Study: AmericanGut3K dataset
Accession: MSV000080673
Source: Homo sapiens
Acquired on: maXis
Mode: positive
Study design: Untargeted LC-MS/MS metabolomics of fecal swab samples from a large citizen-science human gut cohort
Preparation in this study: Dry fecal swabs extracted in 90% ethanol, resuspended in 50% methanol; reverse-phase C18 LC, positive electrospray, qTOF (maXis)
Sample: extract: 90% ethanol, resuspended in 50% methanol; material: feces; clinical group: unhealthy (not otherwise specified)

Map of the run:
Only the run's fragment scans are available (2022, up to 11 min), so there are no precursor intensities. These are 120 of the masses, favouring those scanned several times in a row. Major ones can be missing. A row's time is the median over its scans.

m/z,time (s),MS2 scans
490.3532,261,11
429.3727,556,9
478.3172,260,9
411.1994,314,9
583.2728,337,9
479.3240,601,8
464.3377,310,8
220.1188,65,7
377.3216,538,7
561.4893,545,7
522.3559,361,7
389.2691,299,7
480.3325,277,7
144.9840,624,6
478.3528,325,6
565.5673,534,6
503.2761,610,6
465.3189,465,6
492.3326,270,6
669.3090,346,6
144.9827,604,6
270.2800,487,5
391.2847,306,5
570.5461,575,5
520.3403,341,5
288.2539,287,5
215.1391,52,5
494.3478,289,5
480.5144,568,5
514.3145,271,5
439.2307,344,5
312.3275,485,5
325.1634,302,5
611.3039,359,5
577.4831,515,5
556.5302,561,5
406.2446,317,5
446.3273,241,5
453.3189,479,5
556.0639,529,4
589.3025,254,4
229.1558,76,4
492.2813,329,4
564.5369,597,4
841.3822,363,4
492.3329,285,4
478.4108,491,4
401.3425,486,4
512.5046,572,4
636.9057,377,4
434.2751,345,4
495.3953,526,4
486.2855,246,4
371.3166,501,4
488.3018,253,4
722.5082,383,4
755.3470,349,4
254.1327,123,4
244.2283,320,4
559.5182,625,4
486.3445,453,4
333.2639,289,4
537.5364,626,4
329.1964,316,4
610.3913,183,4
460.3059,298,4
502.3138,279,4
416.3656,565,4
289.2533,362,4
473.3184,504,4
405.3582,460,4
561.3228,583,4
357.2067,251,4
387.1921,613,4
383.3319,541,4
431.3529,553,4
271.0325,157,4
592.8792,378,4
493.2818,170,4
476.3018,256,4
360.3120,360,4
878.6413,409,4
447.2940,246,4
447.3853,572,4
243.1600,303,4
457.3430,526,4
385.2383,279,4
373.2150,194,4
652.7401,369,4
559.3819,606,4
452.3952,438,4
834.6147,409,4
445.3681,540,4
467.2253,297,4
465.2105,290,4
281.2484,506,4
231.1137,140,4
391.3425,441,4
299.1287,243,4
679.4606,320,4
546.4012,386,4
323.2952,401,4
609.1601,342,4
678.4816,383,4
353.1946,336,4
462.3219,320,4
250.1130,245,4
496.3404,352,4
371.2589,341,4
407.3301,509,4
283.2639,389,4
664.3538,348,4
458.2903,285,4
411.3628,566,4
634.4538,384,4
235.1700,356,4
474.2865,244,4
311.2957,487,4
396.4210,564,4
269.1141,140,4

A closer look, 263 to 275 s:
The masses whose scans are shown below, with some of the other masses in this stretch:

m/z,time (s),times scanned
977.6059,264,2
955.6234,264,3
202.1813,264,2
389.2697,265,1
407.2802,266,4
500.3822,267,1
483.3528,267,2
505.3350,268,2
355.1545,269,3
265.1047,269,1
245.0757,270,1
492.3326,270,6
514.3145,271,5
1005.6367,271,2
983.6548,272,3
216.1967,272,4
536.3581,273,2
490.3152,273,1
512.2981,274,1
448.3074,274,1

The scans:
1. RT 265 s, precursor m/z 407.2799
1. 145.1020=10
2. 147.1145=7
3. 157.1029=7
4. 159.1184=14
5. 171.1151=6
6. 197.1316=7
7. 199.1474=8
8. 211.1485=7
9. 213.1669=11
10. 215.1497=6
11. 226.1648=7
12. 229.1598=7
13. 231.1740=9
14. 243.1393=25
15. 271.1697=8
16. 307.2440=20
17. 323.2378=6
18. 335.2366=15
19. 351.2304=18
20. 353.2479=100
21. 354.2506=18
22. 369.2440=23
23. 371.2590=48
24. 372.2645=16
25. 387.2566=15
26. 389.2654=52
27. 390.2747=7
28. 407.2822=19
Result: C24H39O5+; most likely C24H38O5 as [M+H]+. No structure assigned. A better scan would help confirm this.
Annotated peaks:
  m/z 407.2822 precursor
  m/z 371.2590 C24H35O3+ (2 H2O lost)
  m/z 353.2479 C24H33O2+ (3 H2O lost)
  m/z 335.2366 C24H31O+
  m/z 323.2378 C23H31O+
  m/z 307.2440 C23H31+
  m/z 229.1598 C16H21O+
  m/z 211.1485 C16H19+
  m/z 159.1184 C12H15+
  m/z 157.1029 C12H13+
  m/z 145.1020 C11H13+
Chance of each structure for C24H38O5 [M+H]+:
  3-alpha-7-beta-12-keto, CC(CCC(=O)O)C1CCC2C3C(O)CC4CC(O)CCC4(C)C3CC(=O)C12C 0.19
  3alpha,12beta-Dihydroxy-11-oxo-5beta-cholan-24-oic Acid, CC(CCC(=O)O)C1CCC2C3CCC4CC(O)CCC4(C)C3C(=O)C(O)C12C 0.06
  7-Ketodeoxycholic acid, CC(CCC(=O)O)C1CCC2C3C(=O)CC4CC(O)CCC4(C)C3CC(O)C12C 0.04
  something else 0.71

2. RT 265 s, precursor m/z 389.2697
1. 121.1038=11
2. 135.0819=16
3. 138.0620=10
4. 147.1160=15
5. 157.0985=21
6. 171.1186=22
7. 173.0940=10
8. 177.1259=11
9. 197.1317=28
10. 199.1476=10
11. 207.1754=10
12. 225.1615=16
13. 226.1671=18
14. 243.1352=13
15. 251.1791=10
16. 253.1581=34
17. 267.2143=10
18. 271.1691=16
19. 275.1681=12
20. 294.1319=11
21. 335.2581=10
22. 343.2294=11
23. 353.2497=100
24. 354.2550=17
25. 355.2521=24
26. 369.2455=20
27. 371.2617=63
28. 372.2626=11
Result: Appears at about the same time as scan 1, and the two masses fit one molecule, C24H38O5, as [M+H]+ there and [M+H-H2O]+ here. The ion is then C24H37O4+.

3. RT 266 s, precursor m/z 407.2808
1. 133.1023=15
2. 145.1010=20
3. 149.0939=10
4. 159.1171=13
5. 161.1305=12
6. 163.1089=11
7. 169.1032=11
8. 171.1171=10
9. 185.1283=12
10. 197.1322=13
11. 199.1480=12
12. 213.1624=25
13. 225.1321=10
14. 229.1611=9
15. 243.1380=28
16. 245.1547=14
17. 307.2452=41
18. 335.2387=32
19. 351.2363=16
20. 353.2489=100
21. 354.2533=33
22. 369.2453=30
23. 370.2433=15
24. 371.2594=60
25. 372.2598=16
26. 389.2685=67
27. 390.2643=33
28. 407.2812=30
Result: Tentatively 3-alpha-7-beta-12-keto, CC(CCC(=O)O)C1CCC2C3C(O)CC4CC(O)CCC4(C)C3CC(=O)C12C (C24H38O5, [M+H]+). Likely class: Steroids and steroid derivatives.
Annotated peaks:
  m/z 407.2812 precursor
  m/z 389.2685 C24H37O4+ (H2O lost)
  m/z 371.2594 C24H35O3+ (2 H2O lost)
  m/z 353.2489 C24H33O2+ (3 H2O lost)
  m/z 335.2387 C24H31O+
  m/z 307.2452 C23H31+
  m/z 245.1547 C16H21O2+
  m/z 229.1611 C16H21O+
  m/z 199.1480 C15H19+
  m/z 171.1171 C13H15+
  m/z 159.1171 C12H15+
  m/z 145.1010 C11H13+
Chance of each structure for C24H38O5 [M+H]+:
  3-alpha-7-beta-12-keto, CC(CCC(=O)O)C1CCC2C3C(O)CC4CC(O)CCC4(C)C3CC(=O)C12C 0.55
  3alpha,12beta-Dihydroxy-11-oxo-5beta-cholan-24-oic Acid, CC(CCC(=O)O)C1CCC2C3CCC4CC(O)CCC4(C)C3C(=O)C(O)C12C 0.05
  CC(CCC(=O)O)C1CC(=O)C2C3CCC4CC(O)CCC4(C)C3CC(O)C12C 0.04
  something else 0.36

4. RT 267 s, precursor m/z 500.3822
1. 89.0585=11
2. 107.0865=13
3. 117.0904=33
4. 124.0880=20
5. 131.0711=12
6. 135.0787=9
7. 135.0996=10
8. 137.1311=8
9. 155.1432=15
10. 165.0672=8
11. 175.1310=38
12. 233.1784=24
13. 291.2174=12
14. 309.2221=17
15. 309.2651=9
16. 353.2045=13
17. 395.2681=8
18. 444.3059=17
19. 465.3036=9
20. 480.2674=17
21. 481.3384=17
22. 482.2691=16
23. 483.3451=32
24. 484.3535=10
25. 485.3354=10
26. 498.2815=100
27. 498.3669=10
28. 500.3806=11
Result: Best ion formula, uncertain: C24H54NO9+. A better scan would help confirm this.

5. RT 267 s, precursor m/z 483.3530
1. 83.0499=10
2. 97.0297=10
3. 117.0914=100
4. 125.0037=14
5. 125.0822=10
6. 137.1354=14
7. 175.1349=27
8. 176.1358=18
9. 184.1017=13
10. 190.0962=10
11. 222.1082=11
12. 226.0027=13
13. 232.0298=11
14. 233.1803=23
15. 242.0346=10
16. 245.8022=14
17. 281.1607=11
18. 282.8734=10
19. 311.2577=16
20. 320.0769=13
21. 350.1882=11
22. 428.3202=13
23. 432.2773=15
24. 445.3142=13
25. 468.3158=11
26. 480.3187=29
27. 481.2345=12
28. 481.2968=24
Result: Tentatively PPG (8), CC(O)COC(C)COC(C)COC(C)COC(C)COC(C)COC(C)COC(C)CO (C24H50O9, [M+H]+).

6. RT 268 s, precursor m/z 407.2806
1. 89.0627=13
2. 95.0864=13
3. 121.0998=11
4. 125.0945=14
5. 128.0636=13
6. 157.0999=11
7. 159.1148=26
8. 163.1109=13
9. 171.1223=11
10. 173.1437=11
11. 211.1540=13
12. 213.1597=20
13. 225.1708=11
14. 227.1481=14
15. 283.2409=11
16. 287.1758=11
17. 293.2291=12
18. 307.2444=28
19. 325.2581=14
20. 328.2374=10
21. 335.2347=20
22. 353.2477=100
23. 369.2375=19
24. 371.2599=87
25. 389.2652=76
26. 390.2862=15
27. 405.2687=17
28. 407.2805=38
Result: C24H39O5+; most likely C24H38O5 as [M+H]+. No structure assigned.

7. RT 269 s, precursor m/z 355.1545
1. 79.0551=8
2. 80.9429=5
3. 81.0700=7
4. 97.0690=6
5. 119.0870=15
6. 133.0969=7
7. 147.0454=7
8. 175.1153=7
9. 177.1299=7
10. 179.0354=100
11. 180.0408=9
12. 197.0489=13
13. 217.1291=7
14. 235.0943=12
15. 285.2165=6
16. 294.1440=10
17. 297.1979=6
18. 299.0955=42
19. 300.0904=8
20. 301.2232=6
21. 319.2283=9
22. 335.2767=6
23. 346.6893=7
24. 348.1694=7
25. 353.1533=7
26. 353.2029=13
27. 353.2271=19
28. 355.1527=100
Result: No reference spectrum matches. Formula: undetermined. Low-mass fragments fit 119.0870 C9H11+, 81.0700 C6H9+, 79.0551 C6H7+.

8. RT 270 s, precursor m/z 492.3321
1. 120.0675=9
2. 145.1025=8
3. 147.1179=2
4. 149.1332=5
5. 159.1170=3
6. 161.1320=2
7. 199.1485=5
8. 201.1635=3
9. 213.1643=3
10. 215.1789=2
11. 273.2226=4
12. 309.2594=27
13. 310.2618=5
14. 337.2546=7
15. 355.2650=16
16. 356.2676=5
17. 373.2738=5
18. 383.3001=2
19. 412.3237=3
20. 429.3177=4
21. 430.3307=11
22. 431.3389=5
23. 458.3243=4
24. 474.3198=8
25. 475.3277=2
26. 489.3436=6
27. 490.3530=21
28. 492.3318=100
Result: Best ion formula, uncertain: C28H46NO6+. A better scan would help confirm this.

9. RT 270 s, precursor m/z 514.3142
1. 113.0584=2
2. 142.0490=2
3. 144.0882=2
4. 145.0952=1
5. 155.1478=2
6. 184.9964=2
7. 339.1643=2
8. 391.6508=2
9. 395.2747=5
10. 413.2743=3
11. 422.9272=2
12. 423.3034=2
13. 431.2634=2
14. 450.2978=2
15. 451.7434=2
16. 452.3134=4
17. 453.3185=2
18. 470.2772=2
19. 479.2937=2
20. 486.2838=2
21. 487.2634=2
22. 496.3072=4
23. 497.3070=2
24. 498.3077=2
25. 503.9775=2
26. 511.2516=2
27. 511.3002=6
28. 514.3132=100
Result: Best ion formula, uncertain: C28H45NNaO6+. A better scan would help confirm this.

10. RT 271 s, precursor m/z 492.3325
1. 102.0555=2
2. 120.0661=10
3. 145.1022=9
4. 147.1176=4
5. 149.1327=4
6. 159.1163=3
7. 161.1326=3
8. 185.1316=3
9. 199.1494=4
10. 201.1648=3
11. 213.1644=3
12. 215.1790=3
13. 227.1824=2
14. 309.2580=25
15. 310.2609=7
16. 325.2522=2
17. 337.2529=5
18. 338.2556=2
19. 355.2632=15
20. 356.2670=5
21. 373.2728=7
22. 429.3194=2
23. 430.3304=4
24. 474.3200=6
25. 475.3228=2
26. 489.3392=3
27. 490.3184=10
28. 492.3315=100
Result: Composition C28H46NO6+; not identified further.
Annotated peaks:
  m/z 492.3315 precursor
  m/z 355.2632 C24H35O2+
  m/z 309.2580 C23H33+
  m/z 213.1644 C16H21+
  m/z 201.1648 C15H21+
  m/z 199.1494 C15H19+
  m/z 161.1326 C12H17+
  m/z 149.1327 C11H17+
  m/z 147.1176 C11H15+
  m/z 145.1022 C11H13+
  m/z 120.0661 C4H10NO3+
  m/z 102.0555 C4H8NO2+

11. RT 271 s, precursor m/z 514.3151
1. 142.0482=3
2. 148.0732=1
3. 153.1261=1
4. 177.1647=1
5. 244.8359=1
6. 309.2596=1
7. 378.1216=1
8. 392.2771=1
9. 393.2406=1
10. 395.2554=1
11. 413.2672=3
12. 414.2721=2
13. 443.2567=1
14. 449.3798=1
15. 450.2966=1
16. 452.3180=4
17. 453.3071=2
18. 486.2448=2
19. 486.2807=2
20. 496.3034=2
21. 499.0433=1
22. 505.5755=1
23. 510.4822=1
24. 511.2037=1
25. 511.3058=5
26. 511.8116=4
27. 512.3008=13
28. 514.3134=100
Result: Best ion formula, uncertain: C28H45NNaO6+. A better scan would help confirm this.

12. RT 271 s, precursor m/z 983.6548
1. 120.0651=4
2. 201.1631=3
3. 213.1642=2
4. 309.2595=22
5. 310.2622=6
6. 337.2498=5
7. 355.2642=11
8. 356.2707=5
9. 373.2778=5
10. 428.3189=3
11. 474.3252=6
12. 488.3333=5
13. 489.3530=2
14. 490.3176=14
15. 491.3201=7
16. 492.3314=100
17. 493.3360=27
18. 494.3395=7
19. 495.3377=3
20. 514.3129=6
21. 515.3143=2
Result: Best ion formula, uncertain: C56H91N2O12+.
Annotated peaks:
  m/z 514.3129 C37H40NO+
  m/z 490.3176 C28H44NO6+
  m/z 488.3333 C36H42N+
  m/z 474.3252 C28H44NO5+
  m/z 355.2642 C24H35O2+
  m/z 337.2498 C19H33N2O3+
  m/z 309.2595 C23H33+

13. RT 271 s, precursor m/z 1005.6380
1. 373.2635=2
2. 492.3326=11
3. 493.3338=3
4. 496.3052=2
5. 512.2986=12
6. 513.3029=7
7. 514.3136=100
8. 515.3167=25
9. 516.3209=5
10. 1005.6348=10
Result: C56H90N2NaO12+; most likely C28H45NO6 as [2M+Na]+. No structure assigned. Likely class: Steroids and steroid derivatives. This ion alone may not settle the call.

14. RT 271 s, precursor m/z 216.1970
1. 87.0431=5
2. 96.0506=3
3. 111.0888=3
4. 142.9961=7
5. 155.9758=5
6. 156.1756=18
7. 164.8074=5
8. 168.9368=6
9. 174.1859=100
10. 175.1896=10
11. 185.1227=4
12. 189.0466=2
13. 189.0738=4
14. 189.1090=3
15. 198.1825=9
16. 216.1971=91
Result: C12H26NO2+; most likely C12H25NO2 as [M+H]+. No structure assigned. A better scan would help confirm this.
Annotated peaks:
  m/z 216.1971 precursor
  m/z 174.1859 C10H24NO+ (C2H2O lost)
  m/z 156.1756 C10H22N+ (C2H4O2 lost)
Chance of each structure for C12H25NO2 [M+H]+:
  CC(=O)NCCCCCCCCCCO (in silico) 0.11
  CCCCCCCCN(CCO)C(C)=O (in silico) 0.03
  something else 0.86

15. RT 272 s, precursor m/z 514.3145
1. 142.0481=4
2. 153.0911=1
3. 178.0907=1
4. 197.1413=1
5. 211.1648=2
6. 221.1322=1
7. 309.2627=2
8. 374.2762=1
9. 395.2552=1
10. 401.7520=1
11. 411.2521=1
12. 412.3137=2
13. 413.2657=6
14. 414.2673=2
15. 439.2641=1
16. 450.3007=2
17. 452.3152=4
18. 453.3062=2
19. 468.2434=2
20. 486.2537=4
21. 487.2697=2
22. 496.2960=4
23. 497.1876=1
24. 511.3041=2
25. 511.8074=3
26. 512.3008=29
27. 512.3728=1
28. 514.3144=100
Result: Comes out with scan 13, and together they fit one molecule, C28H45NO6, as [2M+Na]+ there and [M+Na]+ here. The ion is then C28H45NNaO6+.

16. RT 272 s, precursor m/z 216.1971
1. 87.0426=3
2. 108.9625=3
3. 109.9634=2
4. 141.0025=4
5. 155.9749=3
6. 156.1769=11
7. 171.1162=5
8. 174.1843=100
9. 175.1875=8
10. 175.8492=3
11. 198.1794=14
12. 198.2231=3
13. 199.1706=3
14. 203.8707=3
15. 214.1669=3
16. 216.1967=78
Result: Best ion formula, uncertain: C12H26NO2+. A better scan would help confirm this.

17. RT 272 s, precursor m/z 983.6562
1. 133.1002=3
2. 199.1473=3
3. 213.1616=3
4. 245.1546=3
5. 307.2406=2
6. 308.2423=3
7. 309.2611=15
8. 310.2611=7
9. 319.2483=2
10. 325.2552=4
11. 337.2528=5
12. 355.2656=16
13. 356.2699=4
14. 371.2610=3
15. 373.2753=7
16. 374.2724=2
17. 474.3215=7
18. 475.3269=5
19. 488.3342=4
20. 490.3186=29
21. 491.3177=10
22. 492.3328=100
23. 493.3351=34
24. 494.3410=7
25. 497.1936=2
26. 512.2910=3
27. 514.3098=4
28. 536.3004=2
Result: Appears at about the same time as scan 13, and the two masses fit one molecule, C28H45NO6, as [2M+Na]+ there and [2M+H]+ here. So this ion is probably C56H91N2O12+.
Annotated peaks:
  m/z 492.3328 C28H46NO6+
  m/z 491.3177 C32H43O4+
  m/z 490.3186 C28H44NO6+
  m/z 488.3342 C36H42N+
  m/z 475.3269 C25H47O8+
  m/z 373.2753 C24H37O3+
  m/z 355.2656 C24H35O2+
  m/z 337.2528 C24H33O+
  m/z 309.2611 C23H33+

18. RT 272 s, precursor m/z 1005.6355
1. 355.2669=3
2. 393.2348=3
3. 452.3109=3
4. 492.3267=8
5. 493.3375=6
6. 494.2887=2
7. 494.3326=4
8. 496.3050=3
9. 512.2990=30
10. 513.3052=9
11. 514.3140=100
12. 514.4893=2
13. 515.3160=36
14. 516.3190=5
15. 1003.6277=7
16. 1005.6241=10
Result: C56H90N2NaO12+; most likely C28H45NO6 as [2M+Na]+. No structure assigned. Likely class: Steroids and steroid derivatives. This ion alone may not settle the call.
Annotated peaks:
  m/z 493.3375 C25H49O9+

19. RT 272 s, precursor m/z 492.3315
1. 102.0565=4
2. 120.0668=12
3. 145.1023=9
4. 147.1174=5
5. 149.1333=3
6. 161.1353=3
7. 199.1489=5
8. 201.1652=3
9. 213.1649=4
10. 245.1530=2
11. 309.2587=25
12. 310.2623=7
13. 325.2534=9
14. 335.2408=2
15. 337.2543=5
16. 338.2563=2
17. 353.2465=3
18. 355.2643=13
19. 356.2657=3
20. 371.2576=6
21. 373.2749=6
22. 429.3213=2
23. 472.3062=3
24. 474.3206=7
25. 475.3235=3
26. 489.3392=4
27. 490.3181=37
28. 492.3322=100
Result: Appears at about the same time as scan 13, and the two masses fit one molecule, C28H45NO6, as [2M+Na]+ there and [M+H]+ here. So this ion is probably C28H46NO6+.
Annotated peaks:
  m/z 492.3322 precursor
  m/z 373.2749 C24H37O3+
  m/z 355.2643 C24H35O2+
  m/z 325.2534 C23H33O+
  m/z 309.2587 C23H33+
  m/z 213.1649 C16H21+
  m/z 201.1652 C15H21+
  m/z 199.1489 C15H19+
  m/z 149.1333 C11H17+
  m/z 147.1174 C11H15+
  m/z 145.1023 C11H13+
  m/z 120.0668 C4H10NO3+
  m/z 102.0565 C4H8NO2+

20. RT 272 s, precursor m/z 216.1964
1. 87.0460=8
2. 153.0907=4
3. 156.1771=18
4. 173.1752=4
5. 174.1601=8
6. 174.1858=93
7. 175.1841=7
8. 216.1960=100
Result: C12H26NO2+; most likely C12H25NO2 as [M+H]+. No structure assigned. A better scan would help confirm this.
Annotated peaks:
  m/z 216.1960 precursor
  m/z 174.1858 C10H24NO+ (C2H2O lost)
Chance of each structure for C12H25NO2 [M+H]+:
  CC(=O)NCCCCCCCCCCO (in silico) 0.12
  CCCCCCCCN(CCO)C(C)=O (in silico) 0.03
  something else 0.85

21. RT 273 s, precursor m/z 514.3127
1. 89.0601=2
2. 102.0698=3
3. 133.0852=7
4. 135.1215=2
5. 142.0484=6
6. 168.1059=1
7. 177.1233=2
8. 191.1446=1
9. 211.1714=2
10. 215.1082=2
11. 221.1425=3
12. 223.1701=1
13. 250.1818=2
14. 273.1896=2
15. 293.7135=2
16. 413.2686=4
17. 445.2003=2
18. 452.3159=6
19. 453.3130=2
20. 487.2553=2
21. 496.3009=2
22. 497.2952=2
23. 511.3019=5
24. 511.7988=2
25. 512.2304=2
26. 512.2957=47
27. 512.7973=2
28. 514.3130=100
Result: Elutes with scan 13, and the two masses fit one molecule, C28H45NO6, as [2M+Na]+ there and [M+Na]+ here. The ion is then C28H45NNaO6+.

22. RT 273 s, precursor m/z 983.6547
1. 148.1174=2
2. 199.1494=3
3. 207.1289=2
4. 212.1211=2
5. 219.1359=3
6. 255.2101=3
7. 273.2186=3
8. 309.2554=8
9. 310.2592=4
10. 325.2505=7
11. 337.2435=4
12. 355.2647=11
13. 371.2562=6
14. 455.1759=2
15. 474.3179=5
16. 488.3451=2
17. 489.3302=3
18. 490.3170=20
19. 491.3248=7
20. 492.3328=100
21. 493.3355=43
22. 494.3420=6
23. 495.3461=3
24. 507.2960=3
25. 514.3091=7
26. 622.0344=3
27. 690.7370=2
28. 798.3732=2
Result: Appears at about the same time as scan 13, and together they fit one molecule, C28H45NO6, as [2M+Na]+ there and [2M+H]+ here. The ion is then C56H91N2O12+.
Annotated peaks:
  m/z 492.3328 C28H46NO6+
  m/z 491.3248 C25H47O9+
  m/z 490.3170 C28H44NO6+
  m/z 474.3179 C35H40N+
  m/z 371.2562 C19H35N2O5+
  m/z 355.2647 C24H35O2+
  m/z 325.2505 C18H33N2O3+
  m/z 309.2554 C18H33N2O2+

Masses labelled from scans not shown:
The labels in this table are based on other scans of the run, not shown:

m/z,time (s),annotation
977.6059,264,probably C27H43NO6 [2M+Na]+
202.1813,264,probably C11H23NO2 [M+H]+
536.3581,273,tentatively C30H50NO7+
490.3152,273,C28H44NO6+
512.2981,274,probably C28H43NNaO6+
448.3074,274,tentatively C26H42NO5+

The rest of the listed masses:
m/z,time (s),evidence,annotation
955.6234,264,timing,probably [2M+H]+ of the molecule that gives 977.6059 (C27H43NO6)
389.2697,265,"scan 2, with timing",probably [M+H-H2O]+ of the molecule that gives 407.2802 (tentatively 3-alpha-7-beta-12-keto)
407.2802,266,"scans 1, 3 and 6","tentatively 3-alpha-7-beta-12-keto, C24H38O5 [M+H]+"
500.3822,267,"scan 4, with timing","probably [M+NH4]+ of the molecule that gives 483.3528 (tentatively PPG (8)), usually a lab contaminant"
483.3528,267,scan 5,"tentatively PPG (8), C24H50O9 [M+H]+, usually a lab contaminant"
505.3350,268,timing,"probably [M+Na]+ of the molecule that gives 483.3528 (tentatively PPG (8)), usually a lab contaminant"
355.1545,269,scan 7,unknown
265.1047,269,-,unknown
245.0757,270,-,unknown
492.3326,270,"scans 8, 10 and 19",probably C28H45NO6 [M+H]+
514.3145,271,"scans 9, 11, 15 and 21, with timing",probably [M+Na]+ of the molecule that gives 492.3326 (C28H45NO6)
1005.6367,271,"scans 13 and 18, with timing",probably [2M+Na]+ of the molecule that gives 492.3326 (C28H45NO6)
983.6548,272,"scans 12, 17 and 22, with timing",probably [2M+H]+ of the molecule that gives 492.3326 (C28H45NO6)
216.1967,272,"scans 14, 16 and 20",probably C12H25NO2 [M+H]+

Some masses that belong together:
- At 264 s, 2 masses probably come from one molecule, C27H43NO6: 977.6059 [2M+Na]+ and 955.6234 [2M+H]+.
- At 266 s, 2 masses probably come from one molecule, tentatively 3-alpha-7-beta-12-keto (C24H38O5): 407.2802 [M+H]+ and 389.2697 [M+H-H2O]+.
- At 267 s, 3 masses probably come from one molecule, tentatively PPG (8) (C24H50O9), usually a lab contaminant: 483.3528 [M+H]+, 505.3350 [M+Na]+ and 500.3822 [M+NH4]+.
- At 270 s, 4 masses probably come from one molecule, C28H45NO6: 492.3326 [M+H]+, 514.3145 [M+Na]+, 983.6548 [2M+H]+ and 1005.6367 [2M+Na]+.